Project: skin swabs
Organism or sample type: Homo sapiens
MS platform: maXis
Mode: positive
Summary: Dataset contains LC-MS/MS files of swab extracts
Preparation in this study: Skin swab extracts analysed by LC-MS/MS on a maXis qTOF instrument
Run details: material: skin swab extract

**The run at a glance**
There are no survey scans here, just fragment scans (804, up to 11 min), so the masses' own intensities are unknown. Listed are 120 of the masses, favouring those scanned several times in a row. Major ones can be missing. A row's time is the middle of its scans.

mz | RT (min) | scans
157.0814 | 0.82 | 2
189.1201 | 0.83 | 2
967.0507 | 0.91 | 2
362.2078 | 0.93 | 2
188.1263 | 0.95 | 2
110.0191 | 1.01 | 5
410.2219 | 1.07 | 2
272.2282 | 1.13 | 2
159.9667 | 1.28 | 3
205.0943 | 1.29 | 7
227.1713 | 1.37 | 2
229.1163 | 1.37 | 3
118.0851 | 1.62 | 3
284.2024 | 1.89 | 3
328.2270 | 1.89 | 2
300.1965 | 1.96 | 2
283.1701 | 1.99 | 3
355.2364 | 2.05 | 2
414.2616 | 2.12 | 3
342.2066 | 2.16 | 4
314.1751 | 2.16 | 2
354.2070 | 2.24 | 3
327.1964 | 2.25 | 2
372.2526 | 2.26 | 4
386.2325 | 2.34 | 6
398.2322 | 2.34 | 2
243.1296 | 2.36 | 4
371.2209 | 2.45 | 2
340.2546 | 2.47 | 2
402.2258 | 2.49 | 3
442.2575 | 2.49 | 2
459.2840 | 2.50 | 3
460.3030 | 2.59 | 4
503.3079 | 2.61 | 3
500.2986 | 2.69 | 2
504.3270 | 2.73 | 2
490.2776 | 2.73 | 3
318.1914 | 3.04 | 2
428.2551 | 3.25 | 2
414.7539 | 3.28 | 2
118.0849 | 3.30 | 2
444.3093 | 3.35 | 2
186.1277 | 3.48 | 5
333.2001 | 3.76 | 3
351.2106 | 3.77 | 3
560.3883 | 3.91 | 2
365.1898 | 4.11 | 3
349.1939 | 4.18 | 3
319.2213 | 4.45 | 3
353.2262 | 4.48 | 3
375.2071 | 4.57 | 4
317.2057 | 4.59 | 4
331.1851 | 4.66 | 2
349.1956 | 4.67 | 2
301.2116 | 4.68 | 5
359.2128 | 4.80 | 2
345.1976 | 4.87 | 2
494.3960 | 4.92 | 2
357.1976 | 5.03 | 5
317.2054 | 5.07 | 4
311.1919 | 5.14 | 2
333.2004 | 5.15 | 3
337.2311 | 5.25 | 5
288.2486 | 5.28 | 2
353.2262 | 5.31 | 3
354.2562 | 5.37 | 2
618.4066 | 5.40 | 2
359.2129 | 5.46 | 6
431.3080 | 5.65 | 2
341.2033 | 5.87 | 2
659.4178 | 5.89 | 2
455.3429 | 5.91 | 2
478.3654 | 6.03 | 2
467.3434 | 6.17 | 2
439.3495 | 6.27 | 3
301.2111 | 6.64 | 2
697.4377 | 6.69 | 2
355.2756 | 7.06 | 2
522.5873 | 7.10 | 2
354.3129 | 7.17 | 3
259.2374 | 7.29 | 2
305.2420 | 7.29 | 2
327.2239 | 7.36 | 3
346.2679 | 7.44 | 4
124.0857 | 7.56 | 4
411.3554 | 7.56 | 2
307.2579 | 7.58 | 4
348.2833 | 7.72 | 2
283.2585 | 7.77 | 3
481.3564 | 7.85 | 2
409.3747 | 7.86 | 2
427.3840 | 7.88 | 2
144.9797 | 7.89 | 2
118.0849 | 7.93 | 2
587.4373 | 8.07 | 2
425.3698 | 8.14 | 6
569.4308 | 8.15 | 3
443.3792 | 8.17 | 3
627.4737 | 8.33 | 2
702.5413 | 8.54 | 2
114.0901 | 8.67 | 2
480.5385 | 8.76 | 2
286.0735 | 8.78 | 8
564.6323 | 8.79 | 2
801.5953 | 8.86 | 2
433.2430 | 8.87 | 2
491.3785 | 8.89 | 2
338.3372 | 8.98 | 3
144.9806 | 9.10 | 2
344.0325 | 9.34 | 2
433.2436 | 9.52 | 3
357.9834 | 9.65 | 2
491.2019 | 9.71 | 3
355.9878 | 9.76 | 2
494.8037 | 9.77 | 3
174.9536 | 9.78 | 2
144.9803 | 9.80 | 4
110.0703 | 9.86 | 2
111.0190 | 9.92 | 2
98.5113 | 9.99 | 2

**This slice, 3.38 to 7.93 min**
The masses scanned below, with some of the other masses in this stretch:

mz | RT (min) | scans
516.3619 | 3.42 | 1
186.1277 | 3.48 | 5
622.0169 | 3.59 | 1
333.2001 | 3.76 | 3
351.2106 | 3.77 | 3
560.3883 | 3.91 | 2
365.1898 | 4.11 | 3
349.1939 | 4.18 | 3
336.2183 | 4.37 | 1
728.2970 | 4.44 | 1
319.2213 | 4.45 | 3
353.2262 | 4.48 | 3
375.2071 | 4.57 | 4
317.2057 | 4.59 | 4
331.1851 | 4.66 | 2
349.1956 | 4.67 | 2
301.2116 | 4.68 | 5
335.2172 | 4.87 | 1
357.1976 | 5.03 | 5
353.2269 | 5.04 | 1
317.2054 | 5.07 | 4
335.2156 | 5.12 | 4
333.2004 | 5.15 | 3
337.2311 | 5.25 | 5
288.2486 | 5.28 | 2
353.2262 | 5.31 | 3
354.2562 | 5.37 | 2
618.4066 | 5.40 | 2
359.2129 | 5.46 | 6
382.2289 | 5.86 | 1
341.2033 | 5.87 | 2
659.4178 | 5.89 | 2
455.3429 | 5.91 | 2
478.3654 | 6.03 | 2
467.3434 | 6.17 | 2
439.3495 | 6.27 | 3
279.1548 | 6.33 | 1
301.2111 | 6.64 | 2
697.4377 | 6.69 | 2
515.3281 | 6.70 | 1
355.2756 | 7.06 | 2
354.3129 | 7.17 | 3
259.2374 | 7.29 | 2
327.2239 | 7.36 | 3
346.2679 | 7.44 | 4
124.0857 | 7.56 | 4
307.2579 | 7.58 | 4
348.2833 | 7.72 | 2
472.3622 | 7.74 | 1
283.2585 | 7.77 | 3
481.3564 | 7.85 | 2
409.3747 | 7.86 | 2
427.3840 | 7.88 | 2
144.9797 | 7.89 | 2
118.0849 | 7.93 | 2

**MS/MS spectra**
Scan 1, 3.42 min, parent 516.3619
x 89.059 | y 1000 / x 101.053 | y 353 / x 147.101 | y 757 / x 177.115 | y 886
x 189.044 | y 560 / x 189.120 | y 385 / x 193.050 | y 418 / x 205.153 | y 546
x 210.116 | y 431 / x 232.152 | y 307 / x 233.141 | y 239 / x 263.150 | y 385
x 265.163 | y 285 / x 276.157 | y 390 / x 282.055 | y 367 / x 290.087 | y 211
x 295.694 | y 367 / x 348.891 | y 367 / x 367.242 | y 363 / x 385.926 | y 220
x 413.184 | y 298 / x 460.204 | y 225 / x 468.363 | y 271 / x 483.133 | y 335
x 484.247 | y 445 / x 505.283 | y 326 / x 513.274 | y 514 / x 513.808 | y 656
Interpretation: Neutral losses: CH4S to 468.363. Low-mass fragments fit 89.059 C4H9O2+. Commonly read as 89.059 (polyethylene glycol unit), though other structures fit.

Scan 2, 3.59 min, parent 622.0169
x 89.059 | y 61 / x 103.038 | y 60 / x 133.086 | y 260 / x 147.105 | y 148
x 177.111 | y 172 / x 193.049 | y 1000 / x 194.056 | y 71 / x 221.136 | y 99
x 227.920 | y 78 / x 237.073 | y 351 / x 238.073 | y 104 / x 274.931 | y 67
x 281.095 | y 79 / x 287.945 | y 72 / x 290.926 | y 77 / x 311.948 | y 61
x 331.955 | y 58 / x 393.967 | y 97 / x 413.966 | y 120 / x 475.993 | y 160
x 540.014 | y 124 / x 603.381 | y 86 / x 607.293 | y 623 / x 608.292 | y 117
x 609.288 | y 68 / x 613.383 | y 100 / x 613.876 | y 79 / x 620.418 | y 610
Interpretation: Low-mass fragments fit 103.038 C4H7O3+, 89.059 C4H9O2+.

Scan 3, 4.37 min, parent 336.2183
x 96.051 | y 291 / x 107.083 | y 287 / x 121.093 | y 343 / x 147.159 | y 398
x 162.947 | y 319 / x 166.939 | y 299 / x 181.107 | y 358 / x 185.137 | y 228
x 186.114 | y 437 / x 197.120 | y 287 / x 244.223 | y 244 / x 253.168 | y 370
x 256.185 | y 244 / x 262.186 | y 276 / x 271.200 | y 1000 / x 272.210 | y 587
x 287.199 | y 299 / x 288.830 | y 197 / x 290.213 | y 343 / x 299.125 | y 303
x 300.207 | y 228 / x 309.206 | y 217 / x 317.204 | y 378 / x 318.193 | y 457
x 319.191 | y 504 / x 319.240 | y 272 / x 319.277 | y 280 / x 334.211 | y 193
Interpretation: Neutral losses: NH3 to 319.191, HCN to 309.206, CH2O2 to 290.213. Low-mass fragments fit 147.159 C6H19N4+.

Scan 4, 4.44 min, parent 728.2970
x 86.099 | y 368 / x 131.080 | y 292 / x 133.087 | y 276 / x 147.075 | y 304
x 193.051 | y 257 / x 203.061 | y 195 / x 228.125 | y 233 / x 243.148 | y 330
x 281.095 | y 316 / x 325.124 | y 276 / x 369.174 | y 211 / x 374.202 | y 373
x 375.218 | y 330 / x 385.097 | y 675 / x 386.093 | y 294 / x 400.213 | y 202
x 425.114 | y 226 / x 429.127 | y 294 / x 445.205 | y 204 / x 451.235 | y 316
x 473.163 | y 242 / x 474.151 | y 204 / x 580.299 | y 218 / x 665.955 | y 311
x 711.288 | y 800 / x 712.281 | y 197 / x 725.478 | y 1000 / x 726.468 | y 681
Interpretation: Low-mass fragments fit 147.075 C5H11N2O3+, 131.080 C5H11N2O2+.

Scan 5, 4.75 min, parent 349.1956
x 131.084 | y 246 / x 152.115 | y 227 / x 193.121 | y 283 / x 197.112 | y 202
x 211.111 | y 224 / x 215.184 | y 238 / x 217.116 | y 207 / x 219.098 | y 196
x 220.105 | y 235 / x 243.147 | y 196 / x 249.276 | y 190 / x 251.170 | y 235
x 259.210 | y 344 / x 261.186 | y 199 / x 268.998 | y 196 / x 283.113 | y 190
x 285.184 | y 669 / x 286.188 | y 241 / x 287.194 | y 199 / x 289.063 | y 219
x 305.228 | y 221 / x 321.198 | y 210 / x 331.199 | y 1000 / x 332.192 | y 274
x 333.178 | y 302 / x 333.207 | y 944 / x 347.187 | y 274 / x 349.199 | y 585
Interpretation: Neutral losses: CO to 321.198.

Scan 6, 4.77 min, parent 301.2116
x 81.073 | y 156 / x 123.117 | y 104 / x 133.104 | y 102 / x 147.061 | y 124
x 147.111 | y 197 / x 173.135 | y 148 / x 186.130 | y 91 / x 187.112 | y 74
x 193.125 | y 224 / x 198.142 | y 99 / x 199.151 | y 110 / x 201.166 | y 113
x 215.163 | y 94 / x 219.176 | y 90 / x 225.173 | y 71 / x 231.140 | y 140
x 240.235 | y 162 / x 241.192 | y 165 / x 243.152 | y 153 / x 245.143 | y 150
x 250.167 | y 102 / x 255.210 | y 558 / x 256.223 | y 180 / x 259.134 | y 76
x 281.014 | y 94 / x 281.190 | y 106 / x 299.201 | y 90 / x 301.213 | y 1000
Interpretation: Neutral losses: C2H4O2 to 241.192. Low-mass fragments fit 147.111 C6H15N2O2+.

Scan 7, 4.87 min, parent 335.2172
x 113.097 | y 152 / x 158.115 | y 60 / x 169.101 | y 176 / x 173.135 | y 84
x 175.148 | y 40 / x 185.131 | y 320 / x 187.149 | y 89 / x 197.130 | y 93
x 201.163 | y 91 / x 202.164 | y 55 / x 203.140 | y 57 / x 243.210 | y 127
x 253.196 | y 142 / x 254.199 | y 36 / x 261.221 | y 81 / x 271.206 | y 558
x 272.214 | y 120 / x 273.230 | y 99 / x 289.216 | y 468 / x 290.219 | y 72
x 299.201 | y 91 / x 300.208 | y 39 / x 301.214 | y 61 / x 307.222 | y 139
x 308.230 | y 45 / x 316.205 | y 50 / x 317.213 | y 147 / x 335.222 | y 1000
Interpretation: Tentative composition C20H31O4+.
Peak formulas, by exact mass:
  113.097: C7H13O+
  169.101: C13H13+
  175.148: C13H19+
  185.131: C14H17+
  187.149: C14H19+
  201.163: C15H21+
  243.210: C18H27+ (loss of C2H4O4)
  253.196: C19H25+
  261.221: C18H29O+ (loss of C2H2O3)
  271.206: C19H27O+ (loss of CH2O2 + H2O)
  289.216: C19H29O2+ (loss of CH2O2)
  299.201: C20H27O2+ (loss of 2 H2O)
  317.213: C20H29O3+ (loss of H2O)
  335.222: precursor

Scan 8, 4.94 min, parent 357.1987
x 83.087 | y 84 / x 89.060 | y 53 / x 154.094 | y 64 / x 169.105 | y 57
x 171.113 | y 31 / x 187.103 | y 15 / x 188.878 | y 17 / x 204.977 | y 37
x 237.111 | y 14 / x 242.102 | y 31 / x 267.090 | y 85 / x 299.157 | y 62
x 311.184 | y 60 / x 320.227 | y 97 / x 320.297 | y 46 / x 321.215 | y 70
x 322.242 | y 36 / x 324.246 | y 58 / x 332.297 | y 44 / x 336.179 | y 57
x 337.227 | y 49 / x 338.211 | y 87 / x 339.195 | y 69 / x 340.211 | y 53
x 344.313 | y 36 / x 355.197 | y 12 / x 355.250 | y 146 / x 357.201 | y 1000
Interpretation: Tentative composition C20H30NaO4+. This ion alone may not settle the call.

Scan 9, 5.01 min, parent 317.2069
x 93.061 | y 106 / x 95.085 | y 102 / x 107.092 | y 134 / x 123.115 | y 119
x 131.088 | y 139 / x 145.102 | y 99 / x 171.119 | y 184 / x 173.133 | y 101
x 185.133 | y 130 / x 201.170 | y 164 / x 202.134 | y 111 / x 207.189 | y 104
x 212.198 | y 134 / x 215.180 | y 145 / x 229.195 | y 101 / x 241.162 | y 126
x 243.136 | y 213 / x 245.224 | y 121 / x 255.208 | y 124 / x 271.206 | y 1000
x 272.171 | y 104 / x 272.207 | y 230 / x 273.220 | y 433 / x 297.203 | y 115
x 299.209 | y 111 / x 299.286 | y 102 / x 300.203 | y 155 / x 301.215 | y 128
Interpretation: Likely formula C20H28O3 ([M+H]+, ion C20H29O3+). A better scan would help confirm this.
Ranked candidates:
  Gibberellin A12 aldehyde, C=C1CC23CC1CCC2C1(C)CCCC(C)(C(=O)O)C1C3C=O as [M+H]+ (38%)
  7-oxo-13-epi-pimara-8,15-dien-18-oic acid, C=CC1(C)CCC2=C(C1)C(=O)CC1C(C)(C(=O)O)CCCC21C as [M+H]+ (9%)
  CC(C)C1(O)C=C2C(=O)CC3C(C)(C(=O)O)CCCC3(C)C2CC1 as [M+H-H2O]+ (4%)
  Rosenonolactone, C=CC1(C)CCC2(C)C(C1)C(=O)CC1C3(C)CCCC12OC3=O as [M+H]+ (4%)
  something else (45%)
Peak formulas, by exact mass:
  95.085: C7H11+
  123.115: C9H15+
  145.102: C11H13+
  173.133: C13H17+
  185.133: C14H17+
  215.180: C16H23+
  229.195: C17H25+ (loss of C3H4O3)
  243.136: C16H19O2+ (loss of C4H10O)
  245.224: C18H29+ (loss of C2O3)
  255.208: C19H27+ (loss of CH2O3)
  271.206: C19H27O+ (loss of CH2O2)
  273.220: C19H29O+ (loss of CO2)

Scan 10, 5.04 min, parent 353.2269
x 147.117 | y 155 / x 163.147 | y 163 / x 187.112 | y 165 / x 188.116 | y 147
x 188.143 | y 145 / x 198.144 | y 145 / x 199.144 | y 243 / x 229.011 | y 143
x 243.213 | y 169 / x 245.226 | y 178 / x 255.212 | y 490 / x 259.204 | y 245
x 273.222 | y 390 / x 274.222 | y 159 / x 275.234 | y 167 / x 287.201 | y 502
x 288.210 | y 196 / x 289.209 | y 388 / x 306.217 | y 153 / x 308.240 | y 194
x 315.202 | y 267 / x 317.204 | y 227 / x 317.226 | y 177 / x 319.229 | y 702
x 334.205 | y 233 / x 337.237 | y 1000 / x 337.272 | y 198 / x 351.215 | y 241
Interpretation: Neutral losses: 2 H2O to 317.204, CH2O2 + H2O to 289.209.

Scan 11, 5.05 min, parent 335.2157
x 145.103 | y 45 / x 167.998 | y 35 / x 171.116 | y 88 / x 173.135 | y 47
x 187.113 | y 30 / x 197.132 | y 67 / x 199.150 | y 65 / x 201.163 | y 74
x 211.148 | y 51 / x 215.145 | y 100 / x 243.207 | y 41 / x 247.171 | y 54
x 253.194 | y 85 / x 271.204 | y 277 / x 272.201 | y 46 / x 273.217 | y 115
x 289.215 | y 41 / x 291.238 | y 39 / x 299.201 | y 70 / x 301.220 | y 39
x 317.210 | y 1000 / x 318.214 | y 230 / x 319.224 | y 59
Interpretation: Tentative composition C20H29O4+. The selected precursor is its M+2 isotope peak.

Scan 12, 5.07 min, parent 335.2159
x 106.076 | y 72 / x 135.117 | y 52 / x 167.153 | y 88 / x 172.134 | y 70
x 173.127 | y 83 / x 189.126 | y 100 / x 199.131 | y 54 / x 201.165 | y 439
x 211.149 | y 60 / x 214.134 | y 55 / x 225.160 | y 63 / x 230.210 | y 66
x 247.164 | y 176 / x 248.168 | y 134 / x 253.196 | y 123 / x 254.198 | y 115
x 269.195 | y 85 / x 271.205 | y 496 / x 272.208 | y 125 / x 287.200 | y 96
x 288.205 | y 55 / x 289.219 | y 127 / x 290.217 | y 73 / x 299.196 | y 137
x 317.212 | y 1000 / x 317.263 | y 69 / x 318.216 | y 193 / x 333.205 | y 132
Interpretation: Tentative composition C15H31N2O6+. This ion alone may not settle the call. Much of the strong signal is not assigned to this ion.

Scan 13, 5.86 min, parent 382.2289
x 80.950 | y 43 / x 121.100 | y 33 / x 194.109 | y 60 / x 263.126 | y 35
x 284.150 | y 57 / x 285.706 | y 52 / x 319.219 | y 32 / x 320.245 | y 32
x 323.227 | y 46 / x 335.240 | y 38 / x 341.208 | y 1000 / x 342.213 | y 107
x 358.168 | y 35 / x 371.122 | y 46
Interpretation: Candidate ion formulas, none certain: C19H32N3O5+, score 0.10.

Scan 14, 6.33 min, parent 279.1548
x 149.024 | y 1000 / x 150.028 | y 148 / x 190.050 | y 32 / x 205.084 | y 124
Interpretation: Likely formula C16H22O4 ([M+H]+, ion C16H23O4+). Likely class: Benzene and substituted derivatives.
Ranked candidates for C16H22O4 [M+H]+:
  Dibutyl phthalate, CCCCOC(=O)c1ccccc1C(=O)OCCCC (12%)
  something else (88%)
Peak formulas, by exact mass:
  149.024: C8H5O3+
  205.084: C12H13O3+ (loss of C4H10O)

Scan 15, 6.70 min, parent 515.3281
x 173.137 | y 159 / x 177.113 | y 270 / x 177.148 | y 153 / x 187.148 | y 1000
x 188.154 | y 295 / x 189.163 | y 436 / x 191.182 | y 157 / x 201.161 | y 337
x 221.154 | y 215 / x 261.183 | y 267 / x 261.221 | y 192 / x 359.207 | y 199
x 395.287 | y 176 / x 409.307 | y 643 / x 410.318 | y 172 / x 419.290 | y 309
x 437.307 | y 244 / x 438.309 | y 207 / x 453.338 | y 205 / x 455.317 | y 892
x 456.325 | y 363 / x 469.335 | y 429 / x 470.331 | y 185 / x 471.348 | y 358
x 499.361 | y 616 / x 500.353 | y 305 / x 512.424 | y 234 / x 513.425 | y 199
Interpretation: Candidate ion formulas, none certain: C31H48O4P+, score 0.57. Assuming C31H48O4P+: assigned ions: 261.221 C18H29O+, 201.161 C15H21+, 189.163 C14H21+, 187.148 C14H19+.

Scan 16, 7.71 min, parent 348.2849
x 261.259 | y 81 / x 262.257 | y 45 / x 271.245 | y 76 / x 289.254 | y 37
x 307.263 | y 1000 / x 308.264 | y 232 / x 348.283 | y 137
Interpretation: Tentative composition C22H38NO2+. This ion alone may not settle the call.
Peak formulas, by exact mass:
  261.259: C19H33+ (loss of C3H5NO2)
  271.245: C20H31+ (loss of C2H7NO2)
  307.263: C20H35O2+ (loss of C2H3N)

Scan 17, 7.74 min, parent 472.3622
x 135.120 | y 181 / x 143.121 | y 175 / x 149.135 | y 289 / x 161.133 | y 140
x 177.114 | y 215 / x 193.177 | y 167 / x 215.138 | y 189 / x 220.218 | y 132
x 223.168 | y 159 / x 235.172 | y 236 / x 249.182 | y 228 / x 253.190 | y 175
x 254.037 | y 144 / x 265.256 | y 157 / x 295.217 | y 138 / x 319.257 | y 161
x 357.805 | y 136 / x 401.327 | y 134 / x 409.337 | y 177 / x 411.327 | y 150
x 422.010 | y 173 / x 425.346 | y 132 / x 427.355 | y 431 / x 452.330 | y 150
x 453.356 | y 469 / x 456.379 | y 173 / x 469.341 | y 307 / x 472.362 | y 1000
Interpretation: No annotation.

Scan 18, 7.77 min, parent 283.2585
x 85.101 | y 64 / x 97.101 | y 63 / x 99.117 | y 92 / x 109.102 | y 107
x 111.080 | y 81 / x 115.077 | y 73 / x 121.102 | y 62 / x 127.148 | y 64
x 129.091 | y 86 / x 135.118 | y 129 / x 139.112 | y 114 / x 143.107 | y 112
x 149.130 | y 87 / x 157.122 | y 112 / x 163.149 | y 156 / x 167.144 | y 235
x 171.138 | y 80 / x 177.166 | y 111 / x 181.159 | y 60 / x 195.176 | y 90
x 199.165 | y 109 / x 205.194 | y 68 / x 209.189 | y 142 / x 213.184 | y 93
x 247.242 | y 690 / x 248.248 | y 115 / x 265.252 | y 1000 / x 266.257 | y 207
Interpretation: Unassigned.

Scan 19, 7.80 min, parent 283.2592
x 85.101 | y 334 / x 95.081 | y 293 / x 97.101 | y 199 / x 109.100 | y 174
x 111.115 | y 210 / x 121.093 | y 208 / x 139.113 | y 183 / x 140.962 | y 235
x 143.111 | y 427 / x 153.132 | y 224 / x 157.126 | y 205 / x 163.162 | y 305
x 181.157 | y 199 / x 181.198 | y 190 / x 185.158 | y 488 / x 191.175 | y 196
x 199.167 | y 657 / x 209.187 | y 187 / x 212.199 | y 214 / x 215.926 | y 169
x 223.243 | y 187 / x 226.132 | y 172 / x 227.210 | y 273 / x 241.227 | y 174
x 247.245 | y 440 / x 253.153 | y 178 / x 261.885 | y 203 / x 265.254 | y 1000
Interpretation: Composition C18H35O2+; not identified further. A better scan would help confirm this. Much of the strong signal is not assigned to this ion.

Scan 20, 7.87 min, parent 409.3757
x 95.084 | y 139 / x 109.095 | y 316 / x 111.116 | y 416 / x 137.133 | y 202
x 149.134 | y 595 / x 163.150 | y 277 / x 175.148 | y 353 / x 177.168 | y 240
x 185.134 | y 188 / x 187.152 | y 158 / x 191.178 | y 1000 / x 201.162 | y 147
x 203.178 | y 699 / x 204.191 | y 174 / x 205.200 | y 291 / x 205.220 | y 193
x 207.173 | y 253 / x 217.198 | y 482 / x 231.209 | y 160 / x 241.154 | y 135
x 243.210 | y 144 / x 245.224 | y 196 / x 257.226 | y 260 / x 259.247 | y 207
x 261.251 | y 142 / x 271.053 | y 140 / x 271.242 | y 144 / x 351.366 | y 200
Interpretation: Low-mass fragments fit 137.133 C10H17+, 111.116 C8H15+.

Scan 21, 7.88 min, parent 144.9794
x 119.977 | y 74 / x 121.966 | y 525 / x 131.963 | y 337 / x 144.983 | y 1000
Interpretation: Reads as inorganic or metal-containing ion. A better scan would help confirm this.

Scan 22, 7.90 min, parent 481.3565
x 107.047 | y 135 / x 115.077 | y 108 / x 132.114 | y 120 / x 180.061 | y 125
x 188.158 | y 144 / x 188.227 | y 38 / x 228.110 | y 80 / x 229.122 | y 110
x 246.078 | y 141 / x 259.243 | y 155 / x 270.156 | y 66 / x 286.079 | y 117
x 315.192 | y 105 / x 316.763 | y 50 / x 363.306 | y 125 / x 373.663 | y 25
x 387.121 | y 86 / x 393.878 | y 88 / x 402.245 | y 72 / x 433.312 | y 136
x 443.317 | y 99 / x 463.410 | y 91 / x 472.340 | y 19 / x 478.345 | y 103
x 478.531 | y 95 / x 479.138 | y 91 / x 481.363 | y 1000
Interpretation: Low-mass fragments fit 132.114 C5H14N3O+, 115.077 C6H11O2+.

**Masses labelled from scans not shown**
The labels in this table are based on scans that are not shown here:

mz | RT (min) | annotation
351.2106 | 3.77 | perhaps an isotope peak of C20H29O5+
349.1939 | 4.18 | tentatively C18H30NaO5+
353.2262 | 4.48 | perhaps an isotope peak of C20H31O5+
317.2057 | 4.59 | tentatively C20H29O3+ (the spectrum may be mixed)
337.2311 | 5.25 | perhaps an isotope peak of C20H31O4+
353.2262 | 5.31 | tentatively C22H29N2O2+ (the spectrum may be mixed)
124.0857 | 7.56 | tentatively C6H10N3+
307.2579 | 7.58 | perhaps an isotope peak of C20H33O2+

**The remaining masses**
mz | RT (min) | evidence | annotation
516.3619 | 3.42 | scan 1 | unknown
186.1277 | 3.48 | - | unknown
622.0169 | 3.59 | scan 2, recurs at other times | unknown (perhaps background, or a peak's tail)
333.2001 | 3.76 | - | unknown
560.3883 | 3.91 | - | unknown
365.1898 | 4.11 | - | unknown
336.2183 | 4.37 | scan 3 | unknown
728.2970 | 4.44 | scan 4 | unknown
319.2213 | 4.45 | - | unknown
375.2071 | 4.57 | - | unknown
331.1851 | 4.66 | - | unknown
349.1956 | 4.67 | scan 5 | unknown
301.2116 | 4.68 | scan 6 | unknown
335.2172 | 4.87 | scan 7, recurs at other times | tentatively C20H31O4+ (perhaps background, or a peak's tail)
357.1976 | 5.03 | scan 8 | tentatively C20H30NaO4+
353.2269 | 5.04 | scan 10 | unknown
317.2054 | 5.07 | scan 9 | probably C20H28O3 [M+H]+
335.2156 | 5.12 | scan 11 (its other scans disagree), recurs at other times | perhaps an isotope peak of C20H29O4+ (perhaps background, or a peak's tail)
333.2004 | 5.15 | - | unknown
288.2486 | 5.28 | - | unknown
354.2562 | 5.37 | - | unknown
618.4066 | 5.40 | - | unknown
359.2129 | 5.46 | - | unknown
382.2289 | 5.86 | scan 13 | unknown
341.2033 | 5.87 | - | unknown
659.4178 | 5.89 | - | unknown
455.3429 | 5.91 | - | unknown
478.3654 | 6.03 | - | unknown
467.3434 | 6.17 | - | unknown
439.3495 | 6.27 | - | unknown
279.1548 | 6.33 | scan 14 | probably C16H22O4 [M+H]+
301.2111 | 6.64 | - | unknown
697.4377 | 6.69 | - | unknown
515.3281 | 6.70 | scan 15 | unknown
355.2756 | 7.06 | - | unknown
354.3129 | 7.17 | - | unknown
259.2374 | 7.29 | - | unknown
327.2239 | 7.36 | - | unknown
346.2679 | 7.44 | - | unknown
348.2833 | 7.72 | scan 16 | tentatively C22H38NO2+
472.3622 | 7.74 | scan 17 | unknown
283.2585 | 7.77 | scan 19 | probably C18H35O2+ (the spectrum may be mixed)
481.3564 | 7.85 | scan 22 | unknown
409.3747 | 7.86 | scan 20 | unknown
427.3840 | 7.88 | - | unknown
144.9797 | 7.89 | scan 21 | probably an inorganic or metal-containing ion
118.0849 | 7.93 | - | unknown